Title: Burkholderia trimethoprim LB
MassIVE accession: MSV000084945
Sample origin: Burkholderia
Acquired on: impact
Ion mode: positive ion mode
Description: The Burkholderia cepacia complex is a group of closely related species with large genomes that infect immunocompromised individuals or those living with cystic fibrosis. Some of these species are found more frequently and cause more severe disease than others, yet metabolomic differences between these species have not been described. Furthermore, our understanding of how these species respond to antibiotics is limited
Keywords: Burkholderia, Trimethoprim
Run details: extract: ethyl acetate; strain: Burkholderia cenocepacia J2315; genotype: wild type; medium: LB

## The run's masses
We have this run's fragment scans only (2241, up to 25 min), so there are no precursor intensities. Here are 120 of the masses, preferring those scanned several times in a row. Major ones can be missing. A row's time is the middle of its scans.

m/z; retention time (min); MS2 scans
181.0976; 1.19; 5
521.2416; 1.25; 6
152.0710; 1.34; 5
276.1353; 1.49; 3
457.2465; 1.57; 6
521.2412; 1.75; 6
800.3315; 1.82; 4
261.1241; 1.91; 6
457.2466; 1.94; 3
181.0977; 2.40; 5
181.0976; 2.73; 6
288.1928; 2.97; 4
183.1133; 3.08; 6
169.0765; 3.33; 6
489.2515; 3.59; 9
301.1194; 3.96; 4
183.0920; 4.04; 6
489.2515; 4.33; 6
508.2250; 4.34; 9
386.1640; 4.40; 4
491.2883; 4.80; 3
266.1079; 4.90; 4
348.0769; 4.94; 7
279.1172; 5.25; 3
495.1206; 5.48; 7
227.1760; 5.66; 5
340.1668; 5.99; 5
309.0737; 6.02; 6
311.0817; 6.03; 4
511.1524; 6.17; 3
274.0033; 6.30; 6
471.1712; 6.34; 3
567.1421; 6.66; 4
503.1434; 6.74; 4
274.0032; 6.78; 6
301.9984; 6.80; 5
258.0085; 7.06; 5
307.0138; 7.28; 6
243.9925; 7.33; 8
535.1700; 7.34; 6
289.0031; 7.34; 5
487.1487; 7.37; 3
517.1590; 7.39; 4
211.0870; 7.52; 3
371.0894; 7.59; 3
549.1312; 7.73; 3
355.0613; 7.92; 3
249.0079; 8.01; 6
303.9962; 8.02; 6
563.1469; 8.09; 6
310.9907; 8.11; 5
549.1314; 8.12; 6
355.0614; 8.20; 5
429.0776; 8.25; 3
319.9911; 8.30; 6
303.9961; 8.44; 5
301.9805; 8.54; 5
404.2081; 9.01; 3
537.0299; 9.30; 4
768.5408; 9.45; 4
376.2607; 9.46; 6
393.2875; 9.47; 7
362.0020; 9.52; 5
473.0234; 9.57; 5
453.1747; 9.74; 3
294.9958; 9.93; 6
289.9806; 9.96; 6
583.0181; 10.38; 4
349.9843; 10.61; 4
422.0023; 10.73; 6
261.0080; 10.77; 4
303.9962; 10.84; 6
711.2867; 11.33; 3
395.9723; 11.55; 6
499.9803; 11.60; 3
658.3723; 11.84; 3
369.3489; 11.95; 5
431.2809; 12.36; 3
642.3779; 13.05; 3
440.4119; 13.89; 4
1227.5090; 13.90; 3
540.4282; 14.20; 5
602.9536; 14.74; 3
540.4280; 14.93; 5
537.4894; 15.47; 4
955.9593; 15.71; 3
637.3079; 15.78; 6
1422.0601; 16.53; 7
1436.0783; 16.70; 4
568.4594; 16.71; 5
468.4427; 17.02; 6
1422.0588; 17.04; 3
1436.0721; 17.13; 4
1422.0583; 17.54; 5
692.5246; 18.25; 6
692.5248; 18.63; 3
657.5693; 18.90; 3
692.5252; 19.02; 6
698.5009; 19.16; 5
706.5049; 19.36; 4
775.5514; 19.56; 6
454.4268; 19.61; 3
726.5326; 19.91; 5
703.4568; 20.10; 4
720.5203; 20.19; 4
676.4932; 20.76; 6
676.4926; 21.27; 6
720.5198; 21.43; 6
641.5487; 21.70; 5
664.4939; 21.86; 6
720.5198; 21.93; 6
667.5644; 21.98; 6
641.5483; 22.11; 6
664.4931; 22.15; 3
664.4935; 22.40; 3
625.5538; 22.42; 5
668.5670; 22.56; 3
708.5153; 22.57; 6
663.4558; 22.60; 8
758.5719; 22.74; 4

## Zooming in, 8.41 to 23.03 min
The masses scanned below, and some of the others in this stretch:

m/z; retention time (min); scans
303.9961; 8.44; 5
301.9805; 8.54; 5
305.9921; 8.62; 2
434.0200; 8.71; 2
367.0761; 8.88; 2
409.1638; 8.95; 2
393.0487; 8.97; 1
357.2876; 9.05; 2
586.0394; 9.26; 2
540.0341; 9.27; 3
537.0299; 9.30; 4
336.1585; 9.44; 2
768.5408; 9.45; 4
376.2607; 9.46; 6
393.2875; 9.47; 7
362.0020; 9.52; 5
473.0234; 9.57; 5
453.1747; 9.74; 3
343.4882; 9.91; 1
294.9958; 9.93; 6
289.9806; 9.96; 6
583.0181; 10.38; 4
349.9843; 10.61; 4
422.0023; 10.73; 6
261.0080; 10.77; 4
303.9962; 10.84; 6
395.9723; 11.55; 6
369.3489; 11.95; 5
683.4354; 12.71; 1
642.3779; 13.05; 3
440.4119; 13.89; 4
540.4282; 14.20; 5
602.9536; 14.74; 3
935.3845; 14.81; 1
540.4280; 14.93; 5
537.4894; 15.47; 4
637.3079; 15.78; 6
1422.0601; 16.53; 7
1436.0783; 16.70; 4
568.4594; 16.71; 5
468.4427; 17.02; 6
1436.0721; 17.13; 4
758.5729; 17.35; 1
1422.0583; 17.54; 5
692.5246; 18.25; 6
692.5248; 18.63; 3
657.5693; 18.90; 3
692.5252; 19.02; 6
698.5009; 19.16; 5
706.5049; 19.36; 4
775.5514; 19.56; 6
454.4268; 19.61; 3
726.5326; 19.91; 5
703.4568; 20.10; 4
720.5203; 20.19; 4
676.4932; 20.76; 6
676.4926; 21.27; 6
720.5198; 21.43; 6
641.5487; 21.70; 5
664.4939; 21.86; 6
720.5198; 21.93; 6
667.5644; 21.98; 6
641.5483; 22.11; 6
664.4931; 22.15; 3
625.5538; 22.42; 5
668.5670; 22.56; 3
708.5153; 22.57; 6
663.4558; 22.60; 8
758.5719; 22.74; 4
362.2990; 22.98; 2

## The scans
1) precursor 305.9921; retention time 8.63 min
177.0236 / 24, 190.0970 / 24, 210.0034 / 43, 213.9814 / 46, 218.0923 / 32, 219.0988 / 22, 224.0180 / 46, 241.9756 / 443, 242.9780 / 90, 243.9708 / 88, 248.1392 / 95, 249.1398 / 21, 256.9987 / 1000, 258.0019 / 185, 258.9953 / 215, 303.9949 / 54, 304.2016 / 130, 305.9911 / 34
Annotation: Precursor loses CH2O2 + H2O to 241.9756. Tentative formulas, best first: C9H8NO9S+ 0.35. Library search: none.

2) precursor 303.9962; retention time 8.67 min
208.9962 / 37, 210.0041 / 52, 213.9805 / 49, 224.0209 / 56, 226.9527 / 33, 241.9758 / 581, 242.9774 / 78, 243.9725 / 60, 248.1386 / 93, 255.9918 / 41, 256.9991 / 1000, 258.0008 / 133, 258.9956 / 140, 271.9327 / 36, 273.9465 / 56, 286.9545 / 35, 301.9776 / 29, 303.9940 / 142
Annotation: Tentative formulas, best first: C10H10NO6S2+ 0.30. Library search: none.

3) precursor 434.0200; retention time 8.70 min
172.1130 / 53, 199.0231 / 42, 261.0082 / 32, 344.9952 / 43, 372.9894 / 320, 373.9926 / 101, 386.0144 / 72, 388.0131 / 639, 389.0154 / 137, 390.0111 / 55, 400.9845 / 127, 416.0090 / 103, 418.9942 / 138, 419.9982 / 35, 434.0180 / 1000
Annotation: Precursor loses CH2O2 to 388.0131, CH4S to 386.0144. No formula scored well. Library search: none.

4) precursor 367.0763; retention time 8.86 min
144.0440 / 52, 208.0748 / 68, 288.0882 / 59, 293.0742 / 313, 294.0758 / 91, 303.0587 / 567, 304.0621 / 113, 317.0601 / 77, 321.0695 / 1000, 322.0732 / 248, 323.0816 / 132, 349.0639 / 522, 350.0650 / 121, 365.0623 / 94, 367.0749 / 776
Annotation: Likely formula C19H14N2O4S ([M+H]+, ion C19H15N2O4S+).
Assigned peaks: 144.0440 C9H6NO+; 208.0748 C14H10NO+; 293.0742 C17H13N2OS+ loss of C2H2O3; 303.0587 C18H11N2OS+ loss of CH2O2 + H2O; 321.0695 C18H13N2O2S+ loss of CH2O2; 349.0639 C19H13N2O3S+ loss of H2O; 367.0749 C19H15N2O4S+ precursor

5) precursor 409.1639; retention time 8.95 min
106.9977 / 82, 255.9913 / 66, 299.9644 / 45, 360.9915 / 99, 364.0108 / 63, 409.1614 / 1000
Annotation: Composition C22H26NaO6+; not identified further. Another ion of the same compound would help confirm this.

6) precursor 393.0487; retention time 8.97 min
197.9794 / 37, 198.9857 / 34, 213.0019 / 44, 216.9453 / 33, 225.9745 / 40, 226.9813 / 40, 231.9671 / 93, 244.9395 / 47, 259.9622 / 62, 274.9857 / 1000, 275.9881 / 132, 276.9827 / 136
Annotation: Reads as inorganic or metal-containing ion.

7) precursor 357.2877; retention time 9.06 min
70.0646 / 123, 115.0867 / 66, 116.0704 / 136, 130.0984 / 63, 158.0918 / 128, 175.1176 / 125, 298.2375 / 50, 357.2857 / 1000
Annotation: [M+H]+ of C18H36N4O3; a weak lead is Arg-C12:0, CCCCCCCCCCCC(=O)NC(CCCNC(=N)N)C(=O)O or something close to it. Likely class: Carboxylic acids and derivatives.
Assigned peaks: 70.0646 C4H8N+; 115.0867 C5H11N2O+; 116.0704 C5H10NO2+; 158.0918 C6H12N3O2+; 298.2375 C17H32NO3+ loss of CH5N3; 357.2857 C18H37N4O3+ precursor

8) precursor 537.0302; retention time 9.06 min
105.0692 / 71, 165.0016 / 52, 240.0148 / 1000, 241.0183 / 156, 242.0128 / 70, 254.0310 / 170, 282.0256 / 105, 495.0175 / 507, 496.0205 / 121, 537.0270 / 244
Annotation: Precursor loses C2H2O to 495.0175. Small ions: 105.0692 C8H9+. No formula scored well. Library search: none.

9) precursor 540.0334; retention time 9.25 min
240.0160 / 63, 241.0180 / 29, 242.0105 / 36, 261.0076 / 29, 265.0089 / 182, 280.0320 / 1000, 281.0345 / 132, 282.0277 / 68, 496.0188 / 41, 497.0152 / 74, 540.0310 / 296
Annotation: Tentative formulas, best first: C25H20BrClN3O4+ 0.09. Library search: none.

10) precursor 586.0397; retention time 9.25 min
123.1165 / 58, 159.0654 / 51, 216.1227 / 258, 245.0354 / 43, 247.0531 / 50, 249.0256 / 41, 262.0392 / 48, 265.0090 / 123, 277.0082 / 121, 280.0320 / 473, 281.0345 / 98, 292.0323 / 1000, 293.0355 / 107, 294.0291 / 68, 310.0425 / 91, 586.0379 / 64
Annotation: Small ions: 159.0654 C7H11O4+, 123.1165 C9H15+. No formula scored well. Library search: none.

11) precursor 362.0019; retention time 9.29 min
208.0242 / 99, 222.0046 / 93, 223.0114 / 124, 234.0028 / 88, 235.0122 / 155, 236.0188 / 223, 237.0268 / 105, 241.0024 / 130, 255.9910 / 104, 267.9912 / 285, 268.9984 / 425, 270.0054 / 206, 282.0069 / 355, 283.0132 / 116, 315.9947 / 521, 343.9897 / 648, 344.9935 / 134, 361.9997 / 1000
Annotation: Reads as metal adduct ion.

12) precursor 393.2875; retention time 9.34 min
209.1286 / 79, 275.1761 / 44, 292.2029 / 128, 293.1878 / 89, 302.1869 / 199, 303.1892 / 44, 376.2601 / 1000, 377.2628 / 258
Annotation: [M+NH4]+ of C21H33N3O3; a weak lead is CC(C)(C)C(=O)Nc1cc(NC(=O)C(C)(C)C)cc(NC(=O)C(C)(C)C)c1 or something close to it. Likely class: Benzene and substituted derivatives.
Chance of each structure for C21H33N3O3 [M+NH4]+: CC(C)(C)C(=O)Nc1cc(NC(=O)C(C)(C)C)cc(NC(=O)C(C)(C)C)c1 (0.43); N-[3,5-bis(2-methylbutanoylamino)phenyl]-2-methylbutanamide, CCC(C)C(=O)Nc1cc(NC(=O)C(C)CC)cc(NC(=O)C(C)CC)c1 (0.05); not listed (0.52)
Assigned peaks: 209.1286 C11H17N2O2+; 292.2029 C18H28O3+•; 302.1869 C19H26O3+•; 376.2601 C21H34N3O3+ loss of NH3

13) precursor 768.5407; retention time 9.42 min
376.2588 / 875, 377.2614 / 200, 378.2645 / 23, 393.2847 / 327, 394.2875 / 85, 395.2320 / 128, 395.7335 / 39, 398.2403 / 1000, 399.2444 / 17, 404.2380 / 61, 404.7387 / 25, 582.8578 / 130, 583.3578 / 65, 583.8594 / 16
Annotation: Comes out with scan 12, and together they fit one molecule, C21H33N3O3, as [M+NH4]+ there and [2M+NH4]+ here. [2M+NH4]+ of C21H33N3O3; best candidate, uncertain: CC(C)(C)C(=O)Nc1cc(NC(=O)C(C)(C)C)cc(NC(=O)C(C)(C)C)c1. Another ion of the same compound would help confirm this.
Assigned peaks: 376.2588 C21H34N3O3+; 393.2847 C21H37N4O3+; 395.2320 C24H31N2O3+; 404.2380 C30H30N+; 583.3578 C31H47N6O5+

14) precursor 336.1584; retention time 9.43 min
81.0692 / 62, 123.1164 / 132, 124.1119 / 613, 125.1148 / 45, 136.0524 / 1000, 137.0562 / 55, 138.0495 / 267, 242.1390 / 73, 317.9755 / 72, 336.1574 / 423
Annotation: Ion formula probably C15H27ClNO5+.
Chance of each structure for C15H26ClNO5 [M+H]+: CC1(C)CC(OC(=O)CCC(=O)O)CC(C)(C)N1OCCCl (in silico) (0.15); not listed (0.85)
Assigned peaks: 81.0692 C6H9+; 123.1164 C9H15+; 124.1119 C8H14N+; 136.0524 C5H11ClNO+; 242.1390 C12H20NO4+ loss of C3H7ClO; 336.1574 C15H27ClNO5+ precursor

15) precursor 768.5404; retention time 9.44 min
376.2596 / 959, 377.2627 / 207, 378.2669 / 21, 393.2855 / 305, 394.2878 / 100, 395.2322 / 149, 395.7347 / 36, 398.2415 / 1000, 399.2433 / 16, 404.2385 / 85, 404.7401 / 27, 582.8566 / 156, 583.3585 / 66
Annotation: Appears at about the same time as scan 12, and the two masses fit one molecule, C21H33N3O3, as [M+NH4]+ there and [2M+NH4]+ here. [2M+NH4]+ of C21H33N3O3; best candidate, uncertain: CC(C)(C)C(=O)Nc1cc(NC(=O)C(C)(C)C)cc(NC(=O)C(C)(C)C)c1. Another ion of the same compound would help confirm this.
Assigned peaks: 376.2596 C21H34N3O3+; 393.2855 C21H37N4O3+; 395.2322 C24H31N2O3+; 404.2385 C19H30N7O3+; 583.3585 C31H47N6O5+

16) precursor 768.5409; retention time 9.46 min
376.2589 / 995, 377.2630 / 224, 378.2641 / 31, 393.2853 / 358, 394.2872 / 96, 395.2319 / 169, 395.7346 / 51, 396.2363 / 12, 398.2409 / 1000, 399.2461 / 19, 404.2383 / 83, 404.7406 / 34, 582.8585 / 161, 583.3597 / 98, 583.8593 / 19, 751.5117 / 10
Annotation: Comes out with scan 12, and together they fit one molecule, C21H33N3O3, as [M+NH4]+ there and [2M+NH4]+ here. [2M+NH4]+ of C21H33N3O3; best candidate, uncertain: CC(C)(C)C(=O)Nc1cc(NC(=O)C(C)(C)C)cc(NC(=O)C(C)(C)C)c1. Another ion of the same compound would help confirm this.
Assigned peaks: 376.2589 C21H34N3O3+; 393.2853 C21H37N4O3+; 395.2319 C24H31N2O3+; 583.3597 C31H47N6O5+

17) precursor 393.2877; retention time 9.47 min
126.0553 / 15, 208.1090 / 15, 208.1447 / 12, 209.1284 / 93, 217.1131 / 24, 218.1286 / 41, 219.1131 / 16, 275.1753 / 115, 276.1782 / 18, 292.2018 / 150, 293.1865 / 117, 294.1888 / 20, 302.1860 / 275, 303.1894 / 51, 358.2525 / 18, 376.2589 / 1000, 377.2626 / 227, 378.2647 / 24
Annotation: [M+NH4]+ of C21H33N3O3; a weak lead is CC(C)(C)C(=O)Nc1cc(NC(=O)C(C)(C)C)cc(NC(=O)C(C)(C)C)c1 or something close to it. Likely class: Benzene and substituted derivatives.
Chance of each structure for C21H33N3O3 [M+NH4]+: CC(C)(C)C(=O)Nc1cc(NC(=O)C(C)(C)C)cc(NC(=O)C(C)(C)C)c1 (0.43); N-[3,5-bis(2-methylbutanoylamino)phenyl]-2-methylbutanamide, CCC(C)C(=O)Nc1cc(NC(=O)C(C)CC)cc(NC(=O)C(C)CC)c1 (0.05); not listed (0.52)
Assigned peaks: 209.1284 C11H17N2O2+; 218.1286 C12H16N3O+; 275.1753 C16H23N2O2+; 292.2018 C16H26N3O2+; 293.1865 C16H25N2O3+; 376.2589 C21H34N3O3+ loss of NH3

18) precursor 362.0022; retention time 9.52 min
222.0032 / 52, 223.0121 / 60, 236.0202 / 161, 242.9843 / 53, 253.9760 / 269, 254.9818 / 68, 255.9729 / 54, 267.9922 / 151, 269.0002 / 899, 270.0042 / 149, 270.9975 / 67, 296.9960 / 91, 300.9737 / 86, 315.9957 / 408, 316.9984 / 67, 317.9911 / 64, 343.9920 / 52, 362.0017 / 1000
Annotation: Reads as metal adduct ion.

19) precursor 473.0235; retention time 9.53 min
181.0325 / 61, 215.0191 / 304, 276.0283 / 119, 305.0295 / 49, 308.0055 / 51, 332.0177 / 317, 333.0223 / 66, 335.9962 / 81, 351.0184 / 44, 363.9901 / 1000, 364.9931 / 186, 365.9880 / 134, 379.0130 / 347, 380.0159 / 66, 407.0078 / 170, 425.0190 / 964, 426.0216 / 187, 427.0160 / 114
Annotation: Likely iron adduct ion: FeC14H20NO12Na+.

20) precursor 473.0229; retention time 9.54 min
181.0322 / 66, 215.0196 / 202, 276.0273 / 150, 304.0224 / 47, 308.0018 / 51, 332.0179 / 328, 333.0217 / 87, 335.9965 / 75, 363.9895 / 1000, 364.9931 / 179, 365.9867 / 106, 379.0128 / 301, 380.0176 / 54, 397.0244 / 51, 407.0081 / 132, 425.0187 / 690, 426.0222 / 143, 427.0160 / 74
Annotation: Likely iron adduct ion: FeC14H20NO12Na+.

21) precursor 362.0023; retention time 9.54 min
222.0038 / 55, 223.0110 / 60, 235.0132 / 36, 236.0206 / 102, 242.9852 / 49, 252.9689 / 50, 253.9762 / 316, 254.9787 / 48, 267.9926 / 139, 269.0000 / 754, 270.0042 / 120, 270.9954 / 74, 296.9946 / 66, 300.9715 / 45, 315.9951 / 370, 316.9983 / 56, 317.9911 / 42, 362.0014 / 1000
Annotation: Reads as metal adduct ion.

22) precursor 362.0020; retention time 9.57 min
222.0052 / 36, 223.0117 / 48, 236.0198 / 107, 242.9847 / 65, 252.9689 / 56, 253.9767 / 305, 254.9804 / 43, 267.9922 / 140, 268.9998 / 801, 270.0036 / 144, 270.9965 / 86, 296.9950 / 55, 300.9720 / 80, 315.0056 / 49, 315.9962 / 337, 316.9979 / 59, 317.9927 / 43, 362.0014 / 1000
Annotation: Reads as metal adduct ion.

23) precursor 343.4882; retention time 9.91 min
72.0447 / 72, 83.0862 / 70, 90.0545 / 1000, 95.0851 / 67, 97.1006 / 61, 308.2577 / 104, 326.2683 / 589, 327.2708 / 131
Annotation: Small ions: 97.1006 C7H13+, 95.0851 C7H11+, 90.0545 C3H8NO2+, 72.0447 C3H6NO+. No formula scored well. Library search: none.

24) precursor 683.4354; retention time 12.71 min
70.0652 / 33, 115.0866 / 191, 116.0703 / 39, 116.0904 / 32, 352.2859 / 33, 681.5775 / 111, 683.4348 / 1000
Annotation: Small ions: 116.0703 C5H10NO2+, 115.0866 C5H11N2O+, 70.0652 C4H8N+. Commonly read as 70.0652 (proline immonium), though other structures fit. No formula scored well. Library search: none.

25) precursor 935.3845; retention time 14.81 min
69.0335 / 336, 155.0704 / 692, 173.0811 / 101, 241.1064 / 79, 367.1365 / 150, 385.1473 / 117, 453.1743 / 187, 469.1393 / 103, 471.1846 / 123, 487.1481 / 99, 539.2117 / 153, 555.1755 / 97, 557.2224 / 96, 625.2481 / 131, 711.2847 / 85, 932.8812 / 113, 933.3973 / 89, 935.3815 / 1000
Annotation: Small ions: 155.0704 C8H11O3+, 69.0335 C4H5O+. No formula scored well. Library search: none.

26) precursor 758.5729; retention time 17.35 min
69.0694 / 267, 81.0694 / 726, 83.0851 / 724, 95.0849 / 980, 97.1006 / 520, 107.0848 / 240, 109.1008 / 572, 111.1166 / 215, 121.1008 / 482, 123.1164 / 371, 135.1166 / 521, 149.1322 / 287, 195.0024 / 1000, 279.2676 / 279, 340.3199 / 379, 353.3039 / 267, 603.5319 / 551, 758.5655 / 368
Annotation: Composition C42H81NO8P+; not identified further. Likely class: Glycerophospholipids.
Assigned peaks: 69.0694 C5H9+; 81.0694 C6H9+; 83.0851 C6H11+; 95.0849 C7H11+; 97.1006 C7H13+; 107.0848 C8H11+; 109.1008 C8H13+; 111.1166 C8H15+; 121.1008 C9H13+; 123.1164 C9H15+; 135.1166 C10H15+; 149.1322 C11H17+; 279.2676 C19H35O+; 340.3199 C21H42NO2+; 353.3039 C22H41O3+; 603.5319 C39H71O4+; 758.5655 C42H81NO8P+ precursor

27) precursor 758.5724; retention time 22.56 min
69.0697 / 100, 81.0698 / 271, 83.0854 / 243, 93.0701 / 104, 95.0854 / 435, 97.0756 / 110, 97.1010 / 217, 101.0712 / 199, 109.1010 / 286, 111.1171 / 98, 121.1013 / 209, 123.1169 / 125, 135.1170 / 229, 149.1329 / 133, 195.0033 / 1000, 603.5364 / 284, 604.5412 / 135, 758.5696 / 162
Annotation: Ion formula probably C42H81NO8P+. A better scan would help confirm this.
Assigned peaks: 69.0697 C5H9+; 81.0698 C6H9+; 83.0854 C6H11+; 93.0701 C7H9+; 95.0854 C7H11+; 97.1010 C7H13+; 109.1010 C8H13+; 111.1171 C8H15+; 121.1013 C9H13+; 123.1169 C9H15+; 135.1170 C10H15+; 149.1329 C11H17+; 758.5696 C42H81NO8P+ precursor

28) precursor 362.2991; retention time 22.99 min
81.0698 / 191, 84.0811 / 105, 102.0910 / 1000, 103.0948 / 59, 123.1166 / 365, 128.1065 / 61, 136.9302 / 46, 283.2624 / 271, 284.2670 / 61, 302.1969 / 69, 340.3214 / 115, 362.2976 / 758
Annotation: Small ions: 128.1065 C7H14NO+, 123.1166 C9H15+, 102.0910 C5H12NO+, 84.0811 C5H10N+, 81.0698 C6H9+. No formula scored well. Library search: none.

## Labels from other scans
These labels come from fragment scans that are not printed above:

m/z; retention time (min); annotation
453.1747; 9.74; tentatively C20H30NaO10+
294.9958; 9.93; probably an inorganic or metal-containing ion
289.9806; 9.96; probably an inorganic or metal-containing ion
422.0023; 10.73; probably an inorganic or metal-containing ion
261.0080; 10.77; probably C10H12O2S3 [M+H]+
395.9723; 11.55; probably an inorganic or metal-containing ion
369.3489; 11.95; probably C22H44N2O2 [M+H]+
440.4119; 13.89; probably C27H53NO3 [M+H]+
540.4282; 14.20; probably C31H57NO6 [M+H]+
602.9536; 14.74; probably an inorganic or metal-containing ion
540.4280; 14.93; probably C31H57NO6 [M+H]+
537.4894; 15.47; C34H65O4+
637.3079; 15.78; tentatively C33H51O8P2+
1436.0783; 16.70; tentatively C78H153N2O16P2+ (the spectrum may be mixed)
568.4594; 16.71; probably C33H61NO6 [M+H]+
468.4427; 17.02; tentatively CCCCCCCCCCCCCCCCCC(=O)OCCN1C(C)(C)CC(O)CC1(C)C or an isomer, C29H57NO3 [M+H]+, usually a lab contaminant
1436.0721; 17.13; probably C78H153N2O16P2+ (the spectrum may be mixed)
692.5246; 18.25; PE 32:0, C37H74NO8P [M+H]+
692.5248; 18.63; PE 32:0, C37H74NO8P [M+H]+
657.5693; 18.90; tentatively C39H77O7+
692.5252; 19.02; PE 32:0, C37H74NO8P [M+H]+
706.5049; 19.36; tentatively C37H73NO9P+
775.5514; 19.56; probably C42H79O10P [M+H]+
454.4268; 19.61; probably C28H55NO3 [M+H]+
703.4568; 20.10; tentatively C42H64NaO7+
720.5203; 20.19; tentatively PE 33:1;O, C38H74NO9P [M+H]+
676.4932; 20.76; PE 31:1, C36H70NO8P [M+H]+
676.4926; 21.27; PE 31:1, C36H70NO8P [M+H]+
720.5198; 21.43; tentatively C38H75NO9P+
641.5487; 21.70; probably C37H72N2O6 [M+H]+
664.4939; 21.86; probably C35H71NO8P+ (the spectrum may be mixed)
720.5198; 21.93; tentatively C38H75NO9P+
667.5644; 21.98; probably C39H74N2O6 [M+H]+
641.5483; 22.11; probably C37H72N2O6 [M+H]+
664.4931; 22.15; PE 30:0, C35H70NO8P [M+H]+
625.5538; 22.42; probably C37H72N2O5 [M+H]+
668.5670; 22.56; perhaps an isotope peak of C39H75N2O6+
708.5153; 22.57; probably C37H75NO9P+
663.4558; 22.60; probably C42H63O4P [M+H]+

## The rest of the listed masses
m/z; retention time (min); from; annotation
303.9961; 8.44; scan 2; unknown
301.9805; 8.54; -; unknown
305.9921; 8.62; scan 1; unknown
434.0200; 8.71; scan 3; unknown
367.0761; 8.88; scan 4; probably C19H14N2O4S [M+H]+
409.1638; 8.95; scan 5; probably C22H26NaO6+
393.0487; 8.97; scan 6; probably an inorganic or metal-containing ion
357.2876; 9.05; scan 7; tentatively Arg-C12:0 or an isomer, C18H36N4O3 [M+H]+
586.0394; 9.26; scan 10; unknown
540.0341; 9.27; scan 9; unknown
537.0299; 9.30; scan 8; unknown
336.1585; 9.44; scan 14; tentatively C15H27ClNO5+
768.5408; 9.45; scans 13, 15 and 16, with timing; probably [2M+NH4]+ of the molecule that gives 393.2875 (C21H33N3O3), usually a lab contaminant
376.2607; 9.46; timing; probably [M+H]+ of the molecule that gives 393.2875 (C21H33N3O3), usually a lab contaminant
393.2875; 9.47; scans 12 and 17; tentatively CC(C)(C)C(=O)Nc1cc(NC(=O)C(C)(C)C)cc(NC(=O)C(C)(C)C)c1 or an isomer, C21H33N3O3 [M+NH4]+, usually a lab contaminant
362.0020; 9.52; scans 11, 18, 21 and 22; probably a metal adduct ion
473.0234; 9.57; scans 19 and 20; probably an iron adduct ion
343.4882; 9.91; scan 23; unknown
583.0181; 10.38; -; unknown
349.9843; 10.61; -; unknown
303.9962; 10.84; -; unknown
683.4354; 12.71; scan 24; unknown
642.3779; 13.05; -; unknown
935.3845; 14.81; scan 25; unknown
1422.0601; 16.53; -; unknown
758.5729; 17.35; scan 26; C42H81NO8P+
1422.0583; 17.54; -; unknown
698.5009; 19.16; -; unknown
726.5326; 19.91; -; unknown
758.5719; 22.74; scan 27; tentatively C42H81NO8P+
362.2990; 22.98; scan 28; unknown

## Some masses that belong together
- At 9.47 min, 3 masses probably come from one molecule, tentatively CC(C)(C)C(=O)Nc1cc(NC(=O)C(C)(C)C)cc(NC(=O)C(C)(C)C)c1 or an isomer (C21H33N3O3), usually a lab contaminant: 393.2875 [M+NH4]+, 376.2607 [M+H]+ and 768.5408 [2M+NH4]+.